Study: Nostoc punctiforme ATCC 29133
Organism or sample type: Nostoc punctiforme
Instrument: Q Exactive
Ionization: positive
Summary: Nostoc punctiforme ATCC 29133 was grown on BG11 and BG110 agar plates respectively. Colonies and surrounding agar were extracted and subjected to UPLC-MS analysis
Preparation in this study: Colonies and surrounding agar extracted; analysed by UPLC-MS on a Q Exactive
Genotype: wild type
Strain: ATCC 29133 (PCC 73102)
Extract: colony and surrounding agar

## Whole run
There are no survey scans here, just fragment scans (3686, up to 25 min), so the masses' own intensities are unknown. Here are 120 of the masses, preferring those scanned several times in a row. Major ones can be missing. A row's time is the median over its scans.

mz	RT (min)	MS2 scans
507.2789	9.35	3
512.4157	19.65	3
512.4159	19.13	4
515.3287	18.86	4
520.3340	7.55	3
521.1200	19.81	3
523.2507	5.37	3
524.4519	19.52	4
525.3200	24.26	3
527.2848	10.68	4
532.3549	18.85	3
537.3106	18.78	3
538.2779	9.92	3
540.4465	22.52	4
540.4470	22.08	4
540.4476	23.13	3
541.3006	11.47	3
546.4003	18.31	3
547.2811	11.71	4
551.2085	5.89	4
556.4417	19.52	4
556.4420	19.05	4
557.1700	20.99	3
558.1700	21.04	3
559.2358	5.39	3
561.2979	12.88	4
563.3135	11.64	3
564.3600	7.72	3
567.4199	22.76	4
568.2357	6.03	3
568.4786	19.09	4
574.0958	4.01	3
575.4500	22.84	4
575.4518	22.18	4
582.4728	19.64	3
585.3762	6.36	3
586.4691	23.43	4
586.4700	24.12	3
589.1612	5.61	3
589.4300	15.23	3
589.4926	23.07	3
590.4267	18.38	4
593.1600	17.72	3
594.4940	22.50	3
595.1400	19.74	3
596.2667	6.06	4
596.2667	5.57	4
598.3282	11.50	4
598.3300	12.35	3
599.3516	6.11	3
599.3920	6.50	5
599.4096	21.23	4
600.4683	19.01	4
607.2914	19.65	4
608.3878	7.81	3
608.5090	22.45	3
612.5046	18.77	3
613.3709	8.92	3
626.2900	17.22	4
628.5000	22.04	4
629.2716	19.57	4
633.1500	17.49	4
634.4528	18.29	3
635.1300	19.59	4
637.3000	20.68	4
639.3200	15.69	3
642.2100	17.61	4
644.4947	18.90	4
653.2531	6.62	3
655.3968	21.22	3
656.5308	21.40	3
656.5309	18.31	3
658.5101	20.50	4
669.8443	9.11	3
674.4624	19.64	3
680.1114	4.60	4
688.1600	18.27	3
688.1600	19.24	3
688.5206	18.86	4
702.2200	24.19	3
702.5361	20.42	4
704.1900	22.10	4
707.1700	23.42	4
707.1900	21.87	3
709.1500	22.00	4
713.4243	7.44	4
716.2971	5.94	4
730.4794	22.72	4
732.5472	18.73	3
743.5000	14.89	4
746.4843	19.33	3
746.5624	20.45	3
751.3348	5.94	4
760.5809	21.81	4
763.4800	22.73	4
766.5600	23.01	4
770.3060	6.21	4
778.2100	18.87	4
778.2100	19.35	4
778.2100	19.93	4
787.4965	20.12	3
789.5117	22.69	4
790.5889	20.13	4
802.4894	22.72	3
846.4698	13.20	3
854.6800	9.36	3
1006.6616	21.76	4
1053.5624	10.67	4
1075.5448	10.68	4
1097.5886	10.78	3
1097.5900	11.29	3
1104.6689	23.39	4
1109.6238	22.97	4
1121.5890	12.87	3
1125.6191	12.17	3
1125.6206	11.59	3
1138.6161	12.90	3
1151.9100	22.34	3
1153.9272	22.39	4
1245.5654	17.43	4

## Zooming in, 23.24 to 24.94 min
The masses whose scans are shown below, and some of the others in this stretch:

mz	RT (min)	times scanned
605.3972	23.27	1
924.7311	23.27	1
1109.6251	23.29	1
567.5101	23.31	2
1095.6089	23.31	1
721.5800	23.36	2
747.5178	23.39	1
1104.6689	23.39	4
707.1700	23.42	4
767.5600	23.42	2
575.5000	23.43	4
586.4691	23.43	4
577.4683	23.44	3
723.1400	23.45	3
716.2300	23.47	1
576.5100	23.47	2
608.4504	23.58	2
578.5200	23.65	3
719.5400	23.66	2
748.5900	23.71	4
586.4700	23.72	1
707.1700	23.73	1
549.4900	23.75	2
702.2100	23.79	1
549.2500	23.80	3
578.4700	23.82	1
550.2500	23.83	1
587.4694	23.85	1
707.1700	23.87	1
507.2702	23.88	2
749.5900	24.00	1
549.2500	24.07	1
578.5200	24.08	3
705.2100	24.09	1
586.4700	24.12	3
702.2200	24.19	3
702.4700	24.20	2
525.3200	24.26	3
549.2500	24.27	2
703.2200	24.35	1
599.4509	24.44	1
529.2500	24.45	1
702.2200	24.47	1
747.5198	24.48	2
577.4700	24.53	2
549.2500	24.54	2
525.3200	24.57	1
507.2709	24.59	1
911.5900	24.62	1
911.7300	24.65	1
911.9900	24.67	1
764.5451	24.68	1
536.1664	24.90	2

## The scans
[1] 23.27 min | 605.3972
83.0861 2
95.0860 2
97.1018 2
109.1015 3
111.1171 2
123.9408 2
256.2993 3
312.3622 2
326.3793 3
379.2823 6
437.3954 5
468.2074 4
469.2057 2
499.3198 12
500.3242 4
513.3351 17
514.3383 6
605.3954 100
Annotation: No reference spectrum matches. Formula: undetermined. By mass alone: 111.1171 C8H15+, 109.1015 C8H13+, 97.1018 C7H13+, 95.0860 C7H11+, 83.0861 C6H11+.

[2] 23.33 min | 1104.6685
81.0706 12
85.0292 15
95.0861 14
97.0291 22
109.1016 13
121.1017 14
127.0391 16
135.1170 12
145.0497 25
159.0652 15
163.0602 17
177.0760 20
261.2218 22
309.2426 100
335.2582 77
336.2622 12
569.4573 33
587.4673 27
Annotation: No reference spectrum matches. Formula: undetermined. By mass alone: 135.1170 C10H15+, 121.1017 C9H13+, 109.1016 C8H13+, 97.0291 C5H5O2+, 95.0861 C7H11+, 85.0292 C4H5O2+, 81.0706 C6H9+.

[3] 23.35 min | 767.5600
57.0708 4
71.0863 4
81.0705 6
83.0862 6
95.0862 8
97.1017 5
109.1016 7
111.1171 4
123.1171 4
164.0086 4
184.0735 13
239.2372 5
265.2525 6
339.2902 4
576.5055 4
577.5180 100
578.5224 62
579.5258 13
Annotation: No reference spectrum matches. Formula: undetermined. By mass alone: 109.1016 C8H13+, 97.1017 C7H13+, 95.0862 C7H11+, 83.0862 C6H11+, 81.0705 C6H9+.

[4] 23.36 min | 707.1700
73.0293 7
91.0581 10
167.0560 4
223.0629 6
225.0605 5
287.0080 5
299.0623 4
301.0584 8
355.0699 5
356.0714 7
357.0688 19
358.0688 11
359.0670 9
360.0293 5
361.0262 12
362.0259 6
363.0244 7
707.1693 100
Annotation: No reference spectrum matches. Formula: undetermined. By mass alone: 73.0293 C3H5O2+.

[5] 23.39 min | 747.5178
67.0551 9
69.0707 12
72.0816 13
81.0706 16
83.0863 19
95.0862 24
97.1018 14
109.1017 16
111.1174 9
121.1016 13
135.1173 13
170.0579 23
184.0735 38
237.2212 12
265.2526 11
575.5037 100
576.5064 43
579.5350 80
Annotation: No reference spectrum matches. Formula: undetermined. By mass alone: 135.1173 C10H15+, 121.1016 C9H13+, 111.1174 C8H15+, 109.1017 C8H13+, 97.1018 C7H13+, 95.0862 C7H11+, 83.0863 C6H11+, 81.0706 C6H9+, 72.0816 C4H10N+, 69.0707 C5H9+, 67.0551 C5H7+.

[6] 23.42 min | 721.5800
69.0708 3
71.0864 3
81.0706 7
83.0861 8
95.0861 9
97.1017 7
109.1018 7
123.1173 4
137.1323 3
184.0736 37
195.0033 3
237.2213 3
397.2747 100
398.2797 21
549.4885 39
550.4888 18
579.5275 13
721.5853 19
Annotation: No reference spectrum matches. Formula: undetermined. By mass alone: 109.1018 C8H13+, 97.1017 C7H13+, 95.0861 C7H11+, 83.0861 C6H11+, 81.0706 C6H9+.

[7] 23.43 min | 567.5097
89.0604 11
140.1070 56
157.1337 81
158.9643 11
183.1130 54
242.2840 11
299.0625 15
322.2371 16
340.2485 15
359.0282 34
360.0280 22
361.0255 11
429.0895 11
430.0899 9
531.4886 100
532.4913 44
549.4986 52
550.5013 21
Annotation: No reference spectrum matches. Tentative formulas, best first: C34H67N2O4+, score 0.94. If right, neutral C34H66N2O4, [M+H]+. Assuming C34H67N2O4+: fragment formulas: 531.4886 C34H63N2O2+, 340.2485 C19H34NO4+, 183.1130 C9H15N2O2+, 157.1337 C8H17N2O+, 140.1070 C8H14NO+. Mass differences fit 2 H2O to 531.4886.

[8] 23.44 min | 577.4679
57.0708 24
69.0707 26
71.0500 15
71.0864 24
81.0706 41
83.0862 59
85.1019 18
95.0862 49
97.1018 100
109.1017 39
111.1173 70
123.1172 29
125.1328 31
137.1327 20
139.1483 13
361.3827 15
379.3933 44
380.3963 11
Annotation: Likely CC(O)CCCCCCCCCCCCCCCCCCCCCC(O)CCOC1OC(CO)C(O)C(O)C1O or a close isomer (C32H64O8, [M+H]+). Likely class: Fatty Acyls.
Peak formulas, by exact mass: 57.0708: C4H9+ | 69.0707: C5H9+ | 71.0500: C4H7O+ | 71.0864: C5H11+ | 81.0706: C6H9+ | 83.0862: C6H11+ | 85.1019: C6H13+ | 95.0862: C7H11+ | 97.1018: C7H13+ | 109.1017: C8H13+ | 111.1173: C8H15+ | 123.1172: C9H15+ | 125.1328: C9H17+ | 137.1327: C10H17+ | 139.1483: C10H19+ | 379.3933: C26H51O+
Possible structures for C32H64O8 [M+H]+ (probability): CC(O)CCCCCCCCCCCCCCCCCCCCCC(O)CCOC1OC(CO)C(O)C(O)C1O 0.39 | none of these 0.61

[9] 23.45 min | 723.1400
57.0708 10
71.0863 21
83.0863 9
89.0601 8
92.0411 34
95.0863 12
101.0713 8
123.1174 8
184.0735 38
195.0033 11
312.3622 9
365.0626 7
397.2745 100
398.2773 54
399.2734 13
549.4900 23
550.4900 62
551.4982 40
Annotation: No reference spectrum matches. Formula: undetermined. By mass alone: 123.1174 C9H15+, 101.0713 C4H9N2O+, 95.0863 C7H11+, 89.0601 C4H9O2+, 83.0863 C6H11+, 71.0863 C5H11+, 57.0708 C4H9+.

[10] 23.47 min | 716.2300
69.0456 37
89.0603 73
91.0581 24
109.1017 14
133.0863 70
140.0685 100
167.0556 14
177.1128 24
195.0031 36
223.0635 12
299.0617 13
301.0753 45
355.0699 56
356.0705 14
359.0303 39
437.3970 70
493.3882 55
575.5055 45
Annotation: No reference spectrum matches. Formula: undetermined. By mass alone: 109.1017 C8H13+, 89.0603 C4H9O2+, 69.0456 C3H5N2+. Possible markers: 89.0603 (polyethylene glycol unit).

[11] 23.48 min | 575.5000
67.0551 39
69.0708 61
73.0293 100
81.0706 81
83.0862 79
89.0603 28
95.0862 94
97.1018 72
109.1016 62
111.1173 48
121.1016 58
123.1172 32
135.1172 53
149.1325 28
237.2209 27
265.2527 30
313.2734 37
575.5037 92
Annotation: Likely formula C37H68O5 ([M+H-H2O]+, ion C37H67O4+). Likely class: Glycerolipids.
Peak formulas, by exact mass: 67.0551: C5H7+ | 69.0708: C5H9+ | 73.0293: C3H5O2+ | 81.0706: C6H9+ | 83.0862: C6H11+ | 95.0862: C7H11+ | 97.1018: C7H13+ | 109.1016: C8H13+ | 111.1173: C8H15+ | 121.1016: C9H13+ | 123.1172: C9H15+ | 135.1172: C10H15+ | 149.1325: C11H17+ | 265.2527: C18H33O+ | 575.5037: precursor

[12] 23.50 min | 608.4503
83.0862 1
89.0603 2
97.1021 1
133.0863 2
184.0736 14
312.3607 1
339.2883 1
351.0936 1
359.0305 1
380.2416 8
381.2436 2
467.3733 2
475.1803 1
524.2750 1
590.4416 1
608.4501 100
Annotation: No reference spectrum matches. Tentative formulas, best first: C33H63NNaO7+, score 0.49. By mass alone: 89.0603 C4H9O2+.

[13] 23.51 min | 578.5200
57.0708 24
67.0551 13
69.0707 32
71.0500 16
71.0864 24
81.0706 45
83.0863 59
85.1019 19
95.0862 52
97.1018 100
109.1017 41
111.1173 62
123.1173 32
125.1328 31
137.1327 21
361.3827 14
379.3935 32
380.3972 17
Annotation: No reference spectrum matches. Formula: undetermined. By mass alone: 137.1327 C10H17+, 125.1328 C9H17+, 123.1173 C9H15+, 111.1173 C8H15+, 109.1017 C8H13+, 97.1018 C7H13+, 95.0862 C7H11+, 85.1019 C6H13+, 83.0863 C6H11+, 81.0706 C6H9+, 71.0864 C5H11+, 71.0500 C4H7O+, 69.0707 C5H9+, 67.0551 C5H7+, 57.0708 C4H9+.

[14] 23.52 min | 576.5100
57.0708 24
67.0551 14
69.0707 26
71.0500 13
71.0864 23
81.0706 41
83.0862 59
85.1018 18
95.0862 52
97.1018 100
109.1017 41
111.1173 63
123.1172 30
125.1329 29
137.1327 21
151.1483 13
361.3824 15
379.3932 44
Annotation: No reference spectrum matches. Tentative formulas, best first: C35H66N3O3+, score 0.41. By mass alone: 151.1483 C11H19+, 137.1327 C10H17+, 125.1329 C9H17+, 123.1172 C9H15+, 111.1173 C8H15+, 109.1017 C8H13+, 97.1018 C7H13+, 95.0862 C7H11+, 85.1018 C6H13+, 83.0862 C6H11+, 81.0706 C6H9+, 71.0864 C5H11+, 71.0500 C4H7O+, 69.0707 C5H9+, 67.0551 C5H7+, 57.0708 C4H9+.

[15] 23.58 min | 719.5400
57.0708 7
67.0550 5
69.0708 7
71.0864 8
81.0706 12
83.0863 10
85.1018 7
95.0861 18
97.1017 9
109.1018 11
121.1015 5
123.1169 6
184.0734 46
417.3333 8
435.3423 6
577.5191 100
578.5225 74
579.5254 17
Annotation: Best ion formula, uncertain: C39H77NO8P+. What was isolated is the M+1 isotope of that ion.

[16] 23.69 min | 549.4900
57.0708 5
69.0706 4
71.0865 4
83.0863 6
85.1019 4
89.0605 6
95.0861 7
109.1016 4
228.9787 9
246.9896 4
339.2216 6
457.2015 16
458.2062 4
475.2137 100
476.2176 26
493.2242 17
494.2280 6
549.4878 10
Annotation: Best ion formula, uncertain: C35H65O4+. This scan alone may not settle the call. Much of the strong signal is not assigned to this ion.

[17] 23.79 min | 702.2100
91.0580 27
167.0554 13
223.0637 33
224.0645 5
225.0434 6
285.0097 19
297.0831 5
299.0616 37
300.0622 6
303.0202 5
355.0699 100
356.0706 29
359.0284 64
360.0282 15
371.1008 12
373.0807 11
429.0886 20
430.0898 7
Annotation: Reads as siloxane background ion.

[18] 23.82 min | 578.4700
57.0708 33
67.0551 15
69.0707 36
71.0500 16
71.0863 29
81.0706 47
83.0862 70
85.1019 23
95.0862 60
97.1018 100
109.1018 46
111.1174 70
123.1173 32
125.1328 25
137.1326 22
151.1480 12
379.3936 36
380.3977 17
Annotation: Tentatively CC(O)CCCCCCCCCCCCCCCCCCCCCC(O)CCOC1OC(CO)C(O)C(O)C1O or a related isomer (C32H64O8, [M+H]+). What was isolated is the M+1 isotope of that ion.

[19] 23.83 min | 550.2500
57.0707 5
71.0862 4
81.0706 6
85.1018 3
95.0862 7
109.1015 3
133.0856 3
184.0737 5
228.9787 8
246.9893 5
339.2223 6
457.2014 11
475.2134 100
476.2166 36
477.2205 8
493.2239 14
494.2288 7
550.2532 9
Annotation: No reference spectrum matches. Formula: undetermined. By mass alone: 95.0862 C7H11+, 81.0706 C6H9+, 57.0707 C4H9+.

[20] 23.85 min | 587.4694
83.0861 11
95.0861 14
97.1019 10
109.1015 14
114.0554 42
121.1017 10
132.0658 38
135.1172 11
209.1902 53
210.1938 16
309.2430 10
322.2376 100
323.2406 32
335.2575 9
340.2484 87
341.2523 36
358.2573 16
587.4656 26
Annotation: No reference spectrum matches. Formula: undetermined. By mass alone: 135.1172 C10H15+, 132.0658 C5H10NO3+, 121.1017 C9H13+, 114.0554 C5H8NO2+, 109.1015 C8H13+, 97.1019 C7H13+, 95.0861 C7H11+, 83.0861 C6H11+.

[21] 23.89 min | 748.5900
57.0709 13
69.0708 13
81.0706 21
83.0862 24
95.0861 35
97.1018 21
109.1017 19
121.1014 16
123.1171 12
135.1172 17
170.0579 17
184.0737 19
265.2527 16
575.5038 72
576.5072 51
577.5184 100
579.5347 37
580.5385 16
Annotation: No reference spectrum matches. Formula: undetermined. By mass alone: 135.1172 C10H15+, 123.1171 C9H15+, 121.1014 C9H13+, 109.1017 C8H13+, 97.1018 C7H13+, 95.0861 C7H11+, 83.0862 C6H11+, 81.0706 C6H9+, 69.0708 C5H9+, 57.0709 C4H9+.

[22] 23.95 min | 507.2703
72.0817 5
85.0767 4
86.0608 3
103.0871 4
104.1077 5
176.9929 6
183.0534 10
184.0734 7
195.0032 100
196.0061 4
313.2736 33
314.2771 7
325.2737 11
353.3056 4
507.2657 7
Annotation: Likely the lipid LPG 16:0 (C22H45O9P, [M+Na]+).
Peak formulas, by exact mass: 176.9929: C3H7NaO5P+ | 195.0032: C3H9NaO6P+ | 313.2736: C19H37O3+ | 507.2657: precursor

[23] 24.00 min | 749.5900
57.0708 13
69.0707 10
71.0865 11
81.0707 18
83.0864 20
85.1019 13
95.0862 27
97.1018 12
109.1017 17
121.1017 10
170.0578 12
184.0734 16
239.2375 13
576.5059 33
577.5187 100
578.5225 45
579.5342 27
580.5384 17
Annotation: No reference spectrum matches. Formula: undetermined. By mass alone: 121.1017 C9H13+, 109.1017 C8H13+, 97.1018 C7H13+, 95.0862 C7H11+, 85.1019 C6H13+, 83.0864 C6H11+, 81.0707 C6H9+, 71.0865 C5H11+, 69.0707 C5H9+, 57.0708 C4H9+.

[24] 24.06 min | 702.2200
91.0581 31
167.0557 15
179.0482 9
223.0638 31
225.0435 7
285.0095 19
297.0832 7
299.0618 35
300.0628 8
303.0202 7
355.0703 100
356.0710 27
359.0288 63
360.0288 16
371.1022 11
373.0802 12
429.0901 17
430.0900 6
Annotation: Reads as siloxane background ion.

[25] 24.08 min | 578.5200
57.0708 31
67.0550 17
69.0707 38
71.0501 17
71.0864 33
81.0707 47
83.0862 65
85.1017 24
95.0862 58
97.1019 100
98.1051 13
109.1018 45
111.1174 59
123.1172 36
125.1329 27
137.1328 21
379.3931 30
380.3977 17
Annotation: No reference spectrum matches. Formula: undetermined. By mass alone: 137.1328 C10H17+, 125.1329 C9H17+, 123.1172 C9H15+, 111.1174 C8H15+, 109.1018 C8H13+, 97.1019 C7H13+, 95.0862 C7H11+, 85.1017 C6H13+, 83.0862 C6H11+, 81.0707 C6H9+, 71.0864 C5H11+, 71.0501 C4H7O+, 69.0707 C5H9+, 67.0550 C5H7+, 57.0708 C4H9+.

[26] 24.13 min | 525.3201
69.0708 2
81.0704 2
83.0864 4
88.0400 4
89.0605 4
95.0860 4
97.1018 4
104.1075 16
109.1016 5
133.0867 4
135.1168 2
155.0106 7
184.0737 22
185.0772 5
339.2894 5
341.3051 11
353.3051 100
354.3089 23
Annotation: Tentatively the lipid LPG 19:1 (C25H49O9P, [M+H]+).
Peak formulas, by exact mass: 89.0605: C4H9O2+ | 95.0860: C7H11+ | 97.1018: C7H13+ | 109.1016: C8H13+ | 155.0106: C3H8O5P+ | 339.2894: C21H39O3+ | 341.3051: C21H41O3+ | 353.3051: C22H41O3+

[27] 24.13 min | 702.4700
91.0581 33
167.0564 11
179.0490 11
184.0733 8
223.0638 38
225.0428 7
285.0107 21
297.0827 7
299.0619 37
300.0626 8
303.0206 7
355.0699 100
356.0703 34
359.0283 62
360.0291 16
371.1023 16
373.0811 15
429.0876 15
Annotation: Reads as siloxane background ion.

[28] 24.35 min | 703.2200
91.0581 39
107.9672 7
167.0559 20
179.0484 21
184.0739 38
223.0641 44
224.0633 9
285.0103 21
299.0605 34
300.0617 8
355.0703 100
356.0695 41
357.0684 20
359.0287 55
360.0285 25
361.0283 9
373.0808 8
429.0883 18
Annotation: Reads as siloxane background ion.

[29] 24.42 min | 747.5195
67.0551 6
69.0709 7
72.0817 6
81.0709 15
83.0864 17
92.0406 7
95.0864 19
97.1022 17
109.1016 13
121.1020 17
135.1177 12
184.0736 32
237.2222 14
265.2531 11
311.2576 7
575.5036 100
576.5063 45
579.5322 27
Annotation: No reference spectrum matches. Formula: undetermined. By mass alone: 135.1177 C10H15+, 121.1020 C9H13+, 109.1016 C8H13+, 97.1022 C7H13+, 95.0864 C7H11+, 83.0864 C6H11+, 81.0709 C6H9+, 72.0817 C4H10N+, 69.0709 C5H9+, 67.0551 C5H7+.

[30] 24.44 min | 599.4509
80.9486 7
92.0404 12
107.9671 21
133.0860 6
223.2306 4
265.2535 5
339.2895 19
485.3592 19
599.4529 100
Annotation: Composition C32H64NaO8+; not identified further. Another ion of the same compound would help confirm this.

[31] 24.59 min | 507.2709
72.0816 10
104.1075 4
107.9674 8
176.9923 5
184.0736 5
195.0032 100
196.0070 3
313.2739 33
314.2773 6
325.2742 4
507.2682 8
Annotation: Likely the lipid LPG 16:0 (C22H45O9P, [M+Na]+).
Peak formulas, by exact mass: 176.9923: C3H7NaO5P+ | 195.0032: C3H9NaO6P+ | 313.2739: C19H37O3+ | 507.2682: precursor

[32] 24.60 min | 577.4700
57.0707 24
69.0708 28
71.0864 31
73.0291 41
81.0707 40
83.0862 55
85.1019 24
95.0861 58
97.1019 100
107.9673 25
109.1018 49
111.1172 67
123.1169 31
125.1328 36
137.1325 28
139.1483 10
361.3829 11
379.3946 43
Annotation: Tentatively CC(O)CCCCCCCCCCCCCCCCCCCCCC(O)CCOC1OC(CO)C(O)C(O)C1O or a related isomer (C32H64O8, [M+H]+).
Peak formulas, by exact mass: 57.0707: C4H9+ | 69.0708: C5H9+ | 71.0864: C5H11+ | 73.0291: C3H5O2+ | 81.0707: C6H9+ | 83.0862: C6H11+ | 85.1019: C6H13+ | 95.0861: C7H11+ | 97.1019: C7H13+ | 109.1018: C8H13+ | 111.1172: C8H15+ | 123.1169: C9H15+ | 125.1328: C9H17+ | 137.1325: C10H17+ | 139.1483: C10H19+ | 379.3946: C26H51O+

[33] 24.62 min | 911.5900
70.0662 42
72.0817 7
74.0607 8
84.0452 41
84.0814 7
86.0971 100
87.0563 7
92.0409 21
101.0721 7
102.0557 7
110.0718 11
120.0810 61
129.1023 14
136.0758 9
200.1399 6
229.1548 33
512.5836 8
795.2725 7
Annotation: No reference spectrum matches. Formula: undetermined. By mass alone: 120.0810 C8H10N+, 110.0718 C5H8N3+, 102.0557 C4H8NO2+, 101.0721 C4H9N2O+, 87.0563 C3H7N2O+, 86.0971 C5H12N+, 84.0814 C5H10N+, 84.0452 C4H6NO+, 74.0607 C3H8NO+, 72.0817 C4H10N+, 70.0662 C4H8N+. Possible markers: 120.0810 (phenylalanine immonium), 86.0971 (leucine or isoleucine immonium), 84.0452 (glutamate or glutamine fragment).

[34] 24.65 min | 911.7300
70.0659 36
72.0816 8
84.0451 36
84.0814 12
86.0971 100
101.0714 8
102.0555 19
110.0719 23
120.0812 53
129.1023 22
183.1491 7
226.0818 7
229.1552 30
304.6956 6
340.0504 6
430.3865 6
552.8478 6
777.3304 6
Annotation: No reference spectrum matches. Formula: undetermined. By mass alone: 120.0812 C8H10N+, 102.0555 C4H8NO2+, 101.0714 C4H9N2O+, 86.0971 C5H12N+, 84.0814 C5H10N+, 84.0451 C4H6NO+, 72.0816 C4H10N+, 70.0659 C4H8N+. Possible markers: 120.0812 (phenylalanine immonium), 86.0971 (leucine or isoleucine immonium), 84.0451 (glutamate or glutamine fragment).

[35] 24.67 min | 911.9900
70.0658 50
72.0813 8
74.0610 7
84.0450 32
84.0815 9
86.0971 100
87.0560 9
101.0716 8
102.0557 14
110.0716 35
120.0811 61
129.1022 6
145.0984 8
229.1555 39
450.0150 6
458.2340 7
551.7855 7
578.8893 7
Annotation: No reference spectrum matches. Formula: undetermined. By mass alone: 120.0811 C8H10N+, 110.0716 C5H8N3+, 102.0557 C4H8NO2+, 101.0716 C4H9N2O+, 87.0560 C3H7N2O+, 86.0971 C5H12N+, 84.0815 C5H10N+, 84.0450 C4H6NO+, 74.0610 C3H8NO+, 72.0813 C4H10N+, 70.0658 C4H8N+. Possible markers: 120.0811 (phenylalanine immonium), 110.0716 (histidine immonium), 86.0971 (leucine or isoleucine immonium).

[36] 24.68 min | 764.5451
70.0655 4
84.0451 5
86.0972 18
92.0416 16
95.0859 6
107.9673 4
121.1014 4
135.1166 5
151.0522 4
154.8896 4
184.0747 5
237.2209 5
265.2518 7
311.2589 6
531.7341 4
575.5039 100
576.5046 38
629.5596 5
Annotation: Best ion formula, uncertain: C40H79NO10P+. Likely class: Glycerophospholipids.
Peak formulas, by exact mass: 95.0859: C7H11+ | 121.1014: C9H13+ | 135.1166: C10H15+ | 184.0747: C5H15NO4P+ | 311.2589: C19H35O3+ | 575.5039: C37H67O4+

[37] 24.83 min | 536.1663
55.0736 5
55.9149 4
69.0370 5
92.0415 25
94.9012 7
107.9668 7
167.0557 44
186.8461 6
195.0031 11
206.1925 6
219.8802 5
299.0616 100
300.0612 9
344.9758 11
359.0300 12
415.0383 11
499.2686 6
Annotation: Reads as siloxane background ion.

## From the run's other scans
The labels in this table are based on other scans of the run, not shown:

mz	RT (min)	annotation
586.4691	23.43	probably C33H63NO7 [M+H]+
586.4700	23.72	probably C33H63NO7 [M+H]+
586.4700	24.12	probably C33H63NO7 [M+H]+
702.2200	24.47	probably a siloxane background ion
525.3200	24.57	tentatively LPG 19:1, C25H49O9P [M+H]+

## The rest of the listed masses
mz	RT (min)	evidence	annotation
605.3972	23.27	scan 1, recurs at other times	unknown (perhaps background, or a peak's tail)
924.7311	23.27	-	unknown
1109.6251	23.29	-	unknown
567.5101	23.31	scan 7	unknown
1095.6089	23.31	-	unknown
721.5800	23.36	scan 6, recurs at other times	unknown (perhaps background, or a peak's tail)
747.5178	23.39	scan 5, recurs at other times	unknown (perhaps background, or a peak's tail)
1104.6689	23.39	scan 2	unknown
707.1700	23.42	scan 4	unknown
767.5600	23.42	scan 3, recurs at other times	unknown (perhaps background, or a peak's tail)
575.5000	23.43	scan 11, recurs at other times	probably C37H68O5 [M+H-H2O]+ (perhaps background, or a peak's tail)
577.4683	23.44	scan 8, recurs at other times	likely CC(O)CCCCCCCCCCCCCCCCCCCCCC(O)CCOC1OC(CO)C(O)C(O)C1O or an isomer, C32H64O8 [M+H]+ (perhaps background, or a peak's tail)
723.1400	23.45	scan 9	unknown
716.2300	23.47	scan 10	unknown
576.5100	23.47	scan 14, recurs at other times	unknown (perhaps background, or a peak's tail)
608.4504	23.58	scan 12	unknown
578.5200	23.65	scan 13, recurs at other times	unknown (perhaps background, or a peak's tail)
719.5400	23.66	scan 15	perhaps an isotope peak of C39H77NO8P+
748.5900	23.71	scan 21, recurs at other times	unknown (perhaps background, or a peak's tail)
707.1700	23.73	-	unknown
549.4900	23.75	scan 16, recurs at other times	tentatively C35H65O4+ (the spectrum may be mixed) (perhaps background, or a peak's tail)
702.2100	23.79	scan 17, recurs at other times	probably a siloxane background ion (perhaps background, or a peak's tail)
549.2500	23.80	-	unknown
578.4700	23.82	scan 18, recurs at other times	perhaps an isotope peak of C32H65O8+ (perhaps background, or a peak's tail)
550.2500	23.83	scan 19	unknown
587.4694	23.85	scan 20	unknown
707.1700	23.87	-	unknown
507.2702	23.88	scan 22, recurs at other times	likely LPG 16:0, C22H45O9P [M+Na]+ (perhaps background, or a peak's tail)
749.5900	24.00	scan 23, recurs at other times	unknown (perhaps background, or a peak's tail)
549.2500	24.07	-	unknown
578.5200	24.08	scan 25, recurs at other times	unknown (perhaps background, or a peak's tail)
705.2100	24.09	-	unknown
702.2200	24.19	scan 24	probably a siloxane background ion
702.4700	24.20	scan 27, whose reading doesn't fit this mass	unknown
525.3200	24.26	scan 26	tentatively LPG 19:1, C25H49O9P [M+H]+
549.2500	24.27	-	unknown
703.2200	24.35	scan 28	probably a siloxane background ion
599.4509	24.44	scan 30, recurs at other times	probably C32H64NaO8+ (perhaps background, or a peak's tail)
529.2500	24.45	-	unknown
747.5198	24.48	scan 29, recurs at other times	unknown (perhaps background, or a peak's tail)
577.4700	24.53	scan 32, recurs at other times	tentatively CC(O)CCCCCCCCCCCCCCCCCCCCCC(O)CCOC1OC(CO)C(O)C(O)C1O or an isomer, C32H64O8 [M+H]+ (perhaps background, or a peak's tail)
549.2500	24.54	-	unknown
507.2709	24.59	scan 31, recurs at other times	likely LPG 16:0, C22H45O9P [M+Na]+ (perhaps background, or a peak's tail)
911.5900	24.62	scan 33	unknown
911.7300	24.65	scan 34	unknown
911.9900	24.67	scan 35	unknown
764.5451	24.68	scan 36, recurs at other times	tentatively C40H79NO10P+ (perhaps background, or a peak's tail)
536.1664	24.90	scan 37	probably a siloxane background ion